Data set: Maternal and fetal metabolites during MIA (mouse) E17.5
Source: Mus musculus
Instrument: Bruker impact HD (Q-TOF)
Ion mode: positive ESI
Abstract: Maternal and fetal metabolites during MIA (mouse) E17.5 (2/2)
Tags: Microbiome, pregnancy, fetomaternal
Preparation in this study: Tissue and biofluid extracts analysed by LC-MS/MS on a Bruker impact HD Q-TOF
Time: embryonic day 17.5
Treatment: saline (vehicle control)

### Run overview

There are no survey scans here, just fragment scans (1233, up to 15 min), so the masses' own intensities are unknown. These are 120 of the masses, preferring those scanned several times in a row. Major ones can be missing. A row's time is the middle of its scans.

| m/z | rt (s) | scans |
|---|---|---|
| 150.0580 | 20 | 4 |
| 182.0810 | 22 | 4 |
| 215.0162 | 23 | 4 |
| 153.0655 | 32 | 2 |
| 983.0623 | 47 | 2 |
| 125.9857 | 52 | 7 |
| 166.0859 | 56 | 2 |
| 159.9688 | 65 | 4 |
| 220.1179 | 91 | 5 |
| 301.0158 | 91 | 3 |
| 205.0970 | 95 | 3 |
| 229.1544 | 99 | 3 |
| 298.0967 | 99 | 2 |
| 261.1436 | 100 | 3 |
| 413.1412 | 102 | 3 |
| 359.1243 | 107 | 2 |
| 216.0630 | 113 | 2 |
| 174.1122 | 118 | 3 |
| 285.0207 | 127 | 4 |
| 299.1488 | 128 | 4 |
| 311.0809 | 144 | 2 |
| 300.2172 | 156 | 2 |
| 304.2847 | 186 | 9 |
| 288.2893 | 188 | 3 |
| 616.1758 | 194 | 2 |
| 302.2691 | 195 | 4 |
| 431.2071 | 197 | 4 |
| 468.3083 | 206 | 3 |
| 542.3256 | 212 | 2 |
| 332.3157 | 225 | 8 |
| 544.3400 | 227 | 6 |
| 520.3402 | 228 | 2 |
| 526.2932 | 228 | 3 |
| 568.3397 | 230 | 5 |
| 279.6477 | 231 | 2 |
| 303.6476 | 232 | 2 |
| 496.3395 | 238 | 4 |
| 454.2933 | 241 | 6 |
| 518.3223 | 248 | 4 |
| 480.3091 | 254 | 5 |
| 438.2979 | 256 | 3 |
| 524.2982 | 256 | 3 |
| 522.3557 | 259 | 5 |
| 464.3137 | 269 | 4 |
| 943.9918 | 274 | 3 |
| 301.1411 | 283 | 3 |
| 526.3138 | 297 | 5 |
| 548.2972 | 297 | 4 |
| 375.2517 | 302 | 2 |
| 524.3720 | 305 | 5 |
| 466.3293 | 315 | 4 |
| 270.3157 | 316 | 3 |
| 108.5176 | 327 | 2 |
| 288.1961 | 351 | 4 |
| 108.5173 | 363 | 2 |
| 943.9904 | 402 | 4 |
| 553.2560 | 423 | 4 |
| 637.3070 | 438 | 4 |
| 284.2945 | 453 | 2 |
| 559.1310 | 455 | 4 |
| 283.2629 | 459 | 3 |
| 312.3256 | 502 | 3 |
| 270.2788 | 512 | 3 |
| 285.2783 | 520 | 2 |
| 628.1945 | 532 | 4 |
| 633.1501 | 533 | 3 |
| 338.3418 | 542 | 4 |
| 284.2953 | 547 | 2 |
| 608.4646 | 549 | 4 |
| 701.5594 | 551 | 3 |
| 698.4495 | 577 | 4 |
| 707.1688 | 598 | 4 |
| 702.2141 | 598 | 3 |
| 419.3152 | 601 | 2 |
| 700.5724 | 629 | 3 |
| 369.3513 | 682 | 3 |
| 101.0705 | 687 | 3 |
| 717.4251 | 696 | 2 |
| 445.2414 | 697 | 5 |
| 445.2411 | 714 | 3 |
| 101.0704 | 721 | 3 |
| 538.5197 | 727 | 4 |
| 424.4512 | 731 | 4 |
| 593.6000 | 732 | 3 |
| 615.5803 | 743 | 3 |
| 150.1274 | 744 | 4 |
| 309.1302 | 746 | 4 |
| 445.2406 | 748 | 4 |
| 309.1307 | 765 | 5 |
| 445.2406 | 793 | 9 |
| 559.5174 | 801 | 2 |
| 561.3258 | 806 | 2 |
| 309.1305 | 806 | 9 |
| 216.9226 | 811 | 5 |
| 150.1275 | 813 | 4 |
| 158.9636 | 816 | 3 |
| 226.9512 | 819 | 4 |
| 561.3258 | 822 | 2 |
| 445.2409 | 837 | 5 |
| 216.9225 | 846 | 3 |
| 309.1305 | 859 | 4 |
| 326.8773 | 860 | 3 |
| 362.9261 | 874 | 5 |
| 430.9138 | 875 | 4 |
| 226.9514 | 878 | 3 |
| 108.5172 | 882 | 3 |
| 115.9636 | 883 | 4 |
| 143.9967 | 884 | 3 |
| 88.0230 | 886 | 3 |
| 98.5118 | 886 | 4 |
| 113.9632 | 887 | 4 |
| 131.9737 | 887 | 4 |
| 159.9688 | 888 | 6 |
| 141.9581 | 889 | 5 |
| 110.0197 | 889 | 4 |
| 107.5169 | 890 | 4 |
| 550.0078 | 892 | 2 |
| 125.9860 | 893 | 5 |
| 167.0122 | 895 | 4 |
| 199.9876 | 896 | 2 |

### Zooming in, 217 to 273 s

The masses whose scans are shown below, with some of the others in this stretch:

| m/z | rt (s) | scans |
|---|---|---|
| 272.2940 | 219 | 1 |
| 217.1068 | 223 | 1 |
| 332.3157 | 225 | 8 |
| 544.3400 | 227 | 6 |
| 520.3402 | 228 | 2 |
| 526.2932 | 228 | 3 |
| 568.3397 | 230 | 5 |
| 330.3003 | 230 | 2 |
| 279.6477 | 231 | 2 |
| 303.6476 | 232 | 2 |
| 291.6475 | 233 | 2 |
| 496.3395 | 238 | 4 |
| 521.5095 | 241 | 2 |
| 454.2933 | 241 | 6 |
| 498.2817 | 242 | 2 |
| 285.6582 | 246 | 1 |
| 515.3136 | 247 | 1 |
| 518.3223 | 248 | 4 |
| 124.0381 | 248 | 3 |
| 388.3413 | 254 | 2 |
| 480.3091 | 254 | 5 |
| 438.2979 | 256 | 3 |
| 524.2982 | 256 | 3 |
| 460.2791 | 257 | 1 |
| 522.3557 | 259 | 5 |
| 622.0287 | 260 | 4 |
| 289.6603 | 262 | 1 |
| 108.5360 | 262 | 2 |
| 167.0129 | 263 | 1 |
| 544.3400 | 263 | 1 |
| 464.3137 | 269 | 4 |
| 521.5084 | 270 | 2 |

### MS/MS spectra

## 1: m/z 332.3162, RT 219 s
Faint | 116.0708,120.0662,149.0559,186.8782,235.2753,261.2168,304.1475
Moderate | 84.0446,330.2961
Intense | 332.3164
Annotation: Ion formula probably C19H42NO3+. A better scan would help confirm this.

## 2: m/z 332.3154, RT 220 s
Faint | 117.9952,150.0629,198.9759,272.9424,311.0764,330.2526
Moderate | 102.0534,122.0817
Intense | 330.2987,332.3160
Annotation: Ion formula probably C19H42NO3+.

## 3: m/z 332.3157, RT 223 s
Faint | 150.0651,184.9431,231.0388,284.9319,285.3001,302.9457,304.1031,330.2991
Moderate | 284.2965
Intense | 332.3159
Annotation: Ion formula probably C19H42NO3+.

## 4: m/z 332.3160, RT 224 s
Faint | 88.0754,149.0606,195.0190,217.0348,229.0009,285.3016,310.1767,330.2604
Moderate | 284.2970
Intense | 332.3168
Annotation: Ion formula probably C19H42NO3+. Estimated probability 0.81.
Peaks:
  88.0754: C4H10NO+
  284.2970: C18H38NO+
  332.3168: C19H42NO3+ (precursor)

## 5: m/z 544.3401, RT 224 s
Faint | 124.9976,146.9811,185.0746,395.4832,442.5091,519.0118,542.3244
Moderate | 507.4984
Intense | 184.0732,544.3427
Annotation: A weak lead: LPC 20:4, C28H50NO7P, [M+H]+. A better scan would help confirm this. Estimated probability 0.54.
Peaks:
  184.0732: C5H15NO4P+
  544.3427: C28H51NO7P+ (precursor)

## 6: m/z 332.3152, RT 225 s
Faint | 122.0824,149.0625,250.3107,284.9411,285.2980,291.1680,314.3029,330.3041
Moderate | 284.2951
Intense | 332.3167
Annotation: Ion formula probably C19H42NO3+. Estimated probability 0.54.
Peaks:
  122.0824: C4H12NO3+
  284.2951: C18H38NO+
  314.3029: C19H40NO2+
  332.3167: C19H42NO3+ (precursor)

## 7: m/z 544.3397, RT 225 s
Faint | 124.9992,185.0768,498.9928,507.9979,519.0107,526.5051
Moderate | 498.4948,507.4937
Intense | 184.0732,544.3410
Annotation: Ion C28H51NO7P+, likely [M+H]+ of C28H50NO7P; structure open. Estimated probability 0.83. Class: Glycerophospholipids.
Peaks:
  124.9992: C2H6O4P+
  184.0732: C5H15NO4P+
  544.3410: C28H51NO7P+ (precursor)

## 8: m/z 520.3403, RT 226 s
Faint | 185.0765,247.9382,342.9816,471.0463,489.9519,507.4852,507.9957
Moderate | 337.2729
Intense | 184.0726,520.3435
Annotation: A weak lead: LPC 18:2, C26H50NO7P, [M+H]+. Estimated probability 0.58.
Peaks:
  184.0726: C5H15NO4P+
  337.2729: C21H37O3+
  520.3435: C26H51NO7P+ (precursor)

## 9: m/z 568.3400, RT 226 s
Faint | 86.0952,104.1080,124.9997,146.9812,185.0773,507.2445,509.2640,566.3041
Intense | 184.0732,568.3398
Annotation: A weak lead: LPC 22:6, C30H50NO7P, [M+H]+. Estimated probability 0.59.
Peaks:
  86.0952: C5H12N+
  104.1080: C5H14NO+
  124.9997: C2H6O4P+
  184.0732: C5H15NO4P+
  568.3398: C30H51NO7P+ (precursor)

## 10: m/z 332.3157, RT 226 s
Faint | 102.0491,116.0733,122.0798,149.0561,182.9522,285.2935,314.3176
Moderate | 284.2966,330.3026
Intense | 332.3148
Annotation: Ion formula probably C19H42NO3+.

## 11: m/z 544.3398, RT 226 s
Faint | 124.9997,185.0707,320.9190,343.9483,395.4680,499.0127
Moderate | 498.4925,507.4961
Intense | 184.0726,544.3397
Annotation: A weak lead: LPC 20:4, C28H50NO7P, [M+H]+. Estimated probability 0.58.
Peaks:
  124.9997: C2H6O4P+
  184.0726: C5H15NO4P+
  544.3397: C28H51NO7P+ (precursor)

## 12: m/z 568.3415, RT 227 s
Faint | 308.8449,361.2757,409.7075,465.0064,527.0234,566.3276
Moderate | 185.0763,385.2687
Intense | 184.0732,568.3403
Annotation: Likely the lipid LPC 22:6 (C30H50NO7P, [M+H]+). Estimated probability 0.73.
Peaks:
  184.0732: C5H15NO4P+
  361.2757: C23H37O3+
  568.3403: C30H51NO7P+ (precursor)

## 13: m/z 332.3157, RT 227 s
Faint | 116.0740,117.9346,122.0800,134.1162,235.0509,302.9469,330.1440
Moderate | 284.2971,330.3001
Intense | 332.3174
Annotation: Ion formula probably C19H42NO3+.

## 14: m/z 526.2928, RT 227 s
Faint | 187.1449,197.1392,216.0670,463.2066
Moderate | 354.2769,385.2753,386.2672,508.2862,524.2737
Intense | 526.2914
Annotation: Level 3: LPE 22:6 | C27H44NO7P | [M+H]+. Double-bond position and branching are not determined.
Peaks:
  216.0670: C12H10NO3+
  385.2753: C25H37O3+
  508.2862: C27H43NO6P+
  526.2914: C27H45NO7P+ (precursor)

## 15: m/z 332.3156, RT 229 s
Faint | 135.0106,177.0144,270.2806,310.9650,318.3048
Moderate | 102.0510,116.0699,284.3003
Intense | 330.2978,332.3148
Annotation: Ion formula probably C19H42NO3+.

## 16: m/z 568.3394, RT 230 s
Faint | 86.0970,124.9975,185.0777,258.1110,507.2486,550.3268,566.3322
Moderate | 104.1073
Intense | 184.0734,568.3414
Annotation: lysophosphatidylcholine; LPC 22:6; C30H50NO7P; [M+H]+.
Peaks:
  104.1073: C5H14NO+
  184.0734: C5H15NO4P+
  550.3268: C30H49NO6P+
  568.3414: C30H51NO7P+ (precursor)

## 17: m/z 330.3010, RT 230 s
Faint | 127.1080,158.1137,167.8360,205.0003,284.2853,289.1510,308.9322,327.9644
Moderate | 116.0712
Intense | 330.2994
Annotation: Ion formula probably C19H40NO3+.

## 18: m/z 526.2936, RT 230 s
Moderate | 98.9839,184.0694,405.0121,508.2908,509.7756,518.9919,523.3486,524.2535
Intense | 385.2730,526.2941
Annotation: Ion formula probably C27H45NO7P+.

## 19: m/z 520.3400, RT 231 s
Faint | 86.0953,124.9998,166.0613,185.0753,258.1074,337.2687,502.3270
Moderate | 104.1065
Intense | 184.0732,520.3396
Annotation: Lipid: LPC 18:2 (C26H50NO7P, [M+H]+). Double-bond position and branching are not determined.
Peaks:
  104.1065: C5H14NO+
  124.9998: C2H6O4P+
  184.0732: C5H15NO4P+
  502.3270: C26H49NO6P+
  520.3396: C26H51NO7P+ (precursor)

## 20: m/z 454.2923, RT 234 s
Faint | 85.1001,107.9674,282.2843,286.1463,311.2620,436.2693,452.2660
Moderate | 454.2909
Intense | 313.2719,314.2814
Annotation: [M+H]+ of LPE 16:0, C21H44NO7P (rule-based lipid annotation). The spectrum gives chain length, not branching or attachment site.
Peaks:
  85.1001: C6H13+
  313.2719: C19H37O3+
  454.2909: C21H45NO7P+ (precursor)

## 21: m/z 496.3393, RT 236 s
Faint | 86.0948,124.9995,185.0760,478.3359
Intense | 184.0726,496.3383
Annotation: Ion formula C24H51NO7P+; adduct and structure open. Estimated probability 0.98. Class: Glycerophospholipids. A better scan would help confirm this.
Peaks:
  124.9995: C2H6O4P+
  184.0726: C5H15NO4P+
  496.3383: C24H51NO7P+ (precursor)

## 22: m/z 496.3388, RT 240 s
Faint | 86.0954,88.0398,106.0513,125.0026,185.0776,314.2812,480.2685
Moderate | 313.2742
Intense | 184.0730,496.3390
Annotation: Ion formula C24H51NO7P+; adduct and structure open. Estimated probability 1.00. Class: Glycerophospholipids.
Peaks:
  88.0398: C3H6NO2+
  184.0730: C5H15NO4P+
  313.2742: C19H37O3+
  496.3390: C24H51NO7P+ (precursor)

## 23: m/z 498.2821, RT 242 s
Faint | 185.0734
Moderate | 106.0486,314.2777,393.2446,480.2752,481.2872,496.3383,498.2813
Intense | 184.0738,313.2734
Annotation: Likely the lipid LPS 16:0 (C22H44NO9P, [M+H]+). Estimated probability 0.87.
Peaks:
  106.0486: C3H8NO3+
  184.0738: C5H15NO4P+
  313.2734: C19H37O3+
  480.2752: C22H43NO8P+
  498.2813: C22H45NO9P+ (precursor)

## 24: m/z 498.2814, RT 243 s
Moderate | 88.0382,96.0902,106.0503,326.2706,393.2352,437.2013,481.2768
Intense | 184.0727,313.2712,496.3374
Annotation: A weak lead: LPS 16:0, C22H44NO9P, [M+H]+. Estimated probability 0.56.
Peaks:
  88.0382: C3H6NO2+
  106.0503: C3H8NO3+
  184.0727: C5H15NO4P+
  313.2712: C19H37O3+
  326.2706: C19H36NO3+

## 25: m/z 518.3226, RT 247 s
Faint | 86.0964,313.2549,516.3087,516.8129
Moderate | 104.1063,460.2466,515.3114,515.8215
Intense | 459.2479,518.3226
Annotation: Likely the lipid LPC 16:0 (C24H50NO7P, [M+Na]+). Estimated probability 0.86.
Peaks:
  86.0964: C5H12N+
  104.1063: C5H14NO+
  313.2549: C22H33O+
  459.2479: C21H41NaO7P+
  460.2466: C20H40NNaO7P+
  518.3226: C24H50NNaO7P+ (precursor)

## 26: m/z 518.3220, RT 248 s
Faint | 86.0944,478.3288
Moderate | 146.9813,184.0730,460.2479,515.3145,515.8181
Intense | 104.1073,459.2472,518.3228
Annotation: Likely the lipid LPC 16:0 (C24H50NO7P, [M+Na]+). Estimated probability 0.87.
Peaks:
  104.1073: C5H14NO+
  146.9813: C2H5NaO4P+
  459.2472: C21H41NaO7P+
  518.3228: C24H50NNaO7P+ (precursor)

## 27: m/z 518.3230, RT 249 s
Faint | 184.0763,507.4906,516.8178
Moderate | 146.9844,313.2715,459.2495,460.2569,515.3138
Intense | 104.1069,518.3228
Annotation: Likely the lipid LPC 16:0 (C24H50NO7P, [M+Na]+). Estimated probability 0.74.
Peaks:
  104.1069: C5H14NO+
  146.9844: C4H4O4P+
  184.0763: C12H10NO+
  313.2715: C19H37O3+
  459.2495: C21H41NaO7P+
  518.3228: C24H50NNaO7P+ (precursor)

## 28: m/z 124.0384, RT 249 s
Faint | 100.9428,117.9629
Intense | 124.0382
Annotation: Ion formula probably C6H6NO2+. A better scan would help confirm this.

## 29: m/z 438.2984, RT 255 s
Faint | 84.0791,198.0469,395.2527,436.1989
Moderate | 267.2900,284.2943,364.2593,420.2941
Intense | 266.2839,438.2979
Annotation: A weak lead: LPE O-16:1, C21H44NO6P, [M+H]+. Estimated probability 0.58.
Peaks:
  266.2839: C18H36N+
  284.2943: C18H38NO+
  364.2593: C18H39NO4P+
  395.2527: C19H40O6P+
  438.2979: C21H45NO6P+ (precursor)

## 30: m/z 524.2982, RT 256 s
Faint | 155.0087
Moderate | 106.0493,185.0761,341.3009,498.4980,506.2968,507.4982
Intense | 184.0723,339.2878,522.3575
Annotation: A weak lead: LPS 18:1, C24H46NO9P, [M+H]+. Estimated probability 0.68.
Peaks:
  106.0493: C3H8NO3+
  184.0723: C5H15NO4P+
  339.2878: C21H39O3+

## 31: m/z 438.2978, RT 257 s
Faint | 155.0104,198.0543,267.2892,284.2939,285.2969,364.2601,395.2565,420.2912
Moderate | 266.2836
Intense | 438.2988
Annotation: [M+H]+ of C21H44NO6P. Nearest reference: LPE O-16:1; the fit is partial. Belongs to ether lysophosphatidylethanolamine.
Peaks:
  155.0104: C3H8O5P+
  266.2836: C18H36N+
  284.2939: C18H38NO+
  364.2601: C18H39NO4P+
  438.2988: C21H45NO6P+ (precursor)

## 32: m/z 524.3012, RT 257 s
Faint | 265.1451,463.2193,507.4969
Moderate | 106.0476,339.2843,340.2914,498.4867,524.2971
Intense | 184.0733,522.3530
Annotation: Ion formula probably C24H47NO9P+. A better scan would help confirm this.

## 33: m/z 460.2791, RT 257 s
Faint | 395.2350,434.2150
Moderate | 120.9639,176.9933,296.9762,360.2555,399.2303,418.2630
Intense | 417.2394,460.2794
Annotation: Appears at about the same time as scan 29, and together they fit one molecule, C21H44NO6P, as [M+H]+ there and [M+Na]+ here. That would make the ion C21H44NNaO6P+.
Peaks:
  399.2303: C19H37NaO5P+
  417.2394: C19H39NaO6P+
  460.2794: C21H44NNaO6P+ (precursor)

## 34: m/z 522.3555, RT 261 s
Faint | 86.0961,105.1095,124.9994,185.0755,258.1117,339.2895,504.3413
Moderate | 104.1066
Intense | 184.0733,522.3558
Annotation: [M+H]+ of LPC 18:1, C26H52NO7P (rule-based lipid annotation).
Peaks:
  104.1066: C5H14NO+
  124.9994: C2H6O4P+
  184.0733: C5H15NO4P+
  339.2895: C21H39O3+
  504.3413: C26H51NO6P+
  522.3558: C26H53NO7P+ (precursor)

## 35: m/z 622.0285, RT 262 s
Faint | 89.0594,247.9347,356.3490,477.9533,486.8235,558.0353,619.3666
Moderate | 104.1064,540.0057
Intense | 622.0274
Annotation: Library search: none. No formula scored well. By mass alone: 104.1064 C5H14NO+, 89.0594 C4H9O2+. Often a marker: 104.1064 (choline), 89.0594 (polyethylene glycol unit); isomers are possible.

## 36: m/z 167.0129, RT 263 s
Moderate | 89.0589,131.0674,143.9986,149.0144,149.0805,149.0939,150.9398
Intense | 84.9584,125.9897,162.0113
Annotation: Reads as manganese adduct ion (MnC6H10NO+). Estimated probability 0.63.

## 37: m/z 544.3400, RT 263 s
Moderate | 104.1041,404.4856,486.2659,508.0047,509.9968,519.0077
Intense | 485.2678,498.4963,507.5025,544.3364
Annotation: Elutes with scan 34, and together they fit one molecule, C26H52NO7P, as [M+H]+ there and [M+Na]+ here. The ion is then C26H52NNaO7P+.

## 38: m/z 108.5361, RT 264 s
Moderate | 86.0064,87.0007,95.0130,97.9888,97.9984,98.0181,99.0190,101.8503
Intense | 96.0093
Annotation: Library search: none. No formula scored well.

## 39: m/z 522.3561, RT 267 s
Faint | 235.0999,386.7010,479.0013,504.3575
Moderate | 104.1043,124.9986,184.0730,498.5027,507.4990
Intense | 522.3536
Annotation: Ion formula probably C26H53NO7P+.

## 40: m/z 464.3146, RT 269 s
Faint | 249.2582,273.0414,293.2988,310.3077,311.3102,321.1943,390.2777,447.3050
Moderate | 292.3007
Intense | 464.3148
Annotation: Ion C23H47NO6P+, likely [M+H]+ of C23H46NO6P; structure open. Estimated probability 0.81. Class: Glycerophospholipids.
Peaks:
  249.2582: C18H33+
  292.3007: C20H38N+
  390.2777: C20H41NO4P+
  464.3148: C23H47NO6P+ (precursor)

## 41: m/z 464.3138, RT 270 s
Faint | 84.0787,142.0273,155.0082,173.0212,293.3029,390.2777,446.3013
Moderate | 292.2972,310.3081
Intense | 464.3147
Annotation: Ion formula C23H47NO6P+; adduct and structure open.

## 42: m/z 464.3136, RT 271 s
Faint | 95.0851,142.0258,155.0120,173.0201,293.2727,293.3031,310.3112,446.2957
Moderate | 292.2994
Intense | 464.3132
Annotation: A weak lead: LPE O-18:2, C23H46NO6P, [M+H]+. Estimated probability 0.58.
Peaks:
  95.0851: C7H11+
  142.0258: C2H9NO4P+
  173.0201: C3H10O6P+
  292.2994: C20H38N+
  310.3112: C20H40NO+
  464.3132: C23H47NO6P+ (precursor)

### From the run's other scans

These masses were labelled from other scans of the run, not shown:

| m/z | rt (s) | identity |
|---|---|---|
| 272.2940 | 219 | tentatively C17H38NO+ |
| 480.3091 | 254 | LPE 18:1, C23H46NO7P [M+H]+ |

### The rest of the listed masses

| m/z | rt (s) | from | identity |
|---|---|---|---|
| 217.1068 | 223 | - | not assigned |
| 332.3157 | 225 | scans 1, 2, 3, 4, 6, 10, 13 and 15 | tentatively C19H42NO3+ |
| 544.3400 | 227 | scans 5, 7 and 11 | tentatively LPC 20:4, C28H50NO7P [M+H]+ |
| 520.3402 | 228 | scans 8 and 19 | LPC 18:2, C26H50NO7P [M+H]+ |
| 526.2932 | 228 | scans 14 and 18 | LPE 22:6, C27H44NO7P [M+H]+ |
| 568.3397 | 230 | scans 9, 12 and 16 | likely LPC 22:6, C30H50NO7P [M+H]+ |
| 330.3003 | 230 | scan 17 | tentatively C19H40NO3+ |
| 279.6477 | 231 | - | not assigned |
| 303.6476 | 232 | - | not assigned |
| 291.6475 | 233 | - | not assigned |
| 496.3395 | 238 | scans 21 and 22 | probably C24H51NO7P+ |
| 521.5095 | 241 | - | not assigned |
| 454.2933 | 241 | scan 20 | LPE 16:0, C21H44NO7P [M+H]+ |
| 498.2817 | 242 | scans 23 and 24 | likely LPS 16:0, C22H44NO9P [M+H]+ |
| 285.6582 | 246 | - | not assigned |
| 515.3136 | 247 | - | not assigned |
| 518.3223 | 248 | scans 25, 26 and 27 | likely LPC 16:0, C24H50NO7P [M+Na]+ |
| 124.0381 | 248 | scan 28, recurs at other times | tentatively C6H6NO2+ (perhaps background, or a peak's tail) |
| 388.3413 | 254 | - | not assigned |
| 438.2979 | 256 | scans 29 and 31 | tentatively LPE O-16:1, C21H44NO6P [M+H]+ |
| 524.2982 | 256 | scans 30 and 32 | tentatively LPS 18:1, C24H46NO9P [M+H]+ |
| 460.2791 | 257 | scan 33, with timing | probably [M+Na]+ of the molecule that gives 438.2979 (tentatively LPE O-16:1) |
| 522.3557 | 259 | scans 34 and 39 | LPC 18:1, C26H52NO7P [M+H]+ |
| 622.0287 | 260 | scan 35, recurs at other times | not assigned (perhaps background, or a peak's tail) |
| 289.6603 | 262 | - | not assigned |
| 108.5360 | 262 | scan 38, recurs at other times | not assigned (perhaps background, or a peak's tail) |
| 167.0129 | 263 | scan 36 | probably a manganese adduct ion |
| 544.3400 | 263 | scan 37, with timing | probably [M+Na]+ of the molecule that gives 522.3557 (LPC 18:1) |
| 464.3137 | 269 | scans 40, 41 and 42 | tentatively LPE O-18:2, C23H46NO6P [M+H]+ |
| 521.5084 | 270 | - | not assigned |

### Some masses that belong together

- At 256 s, 2 masses probably come from one molecule, tentatively LPE O-16:1 (C21H44NO6P): 438.2979 [M+H]+ and 460.2791 [M+Na]+.
- At 259 s, 2 masses probably come from one molecule, LPC 18:1 (C26H52NO7P): 522.3557 [M+H]+ and 544.3400 [M+Na]+.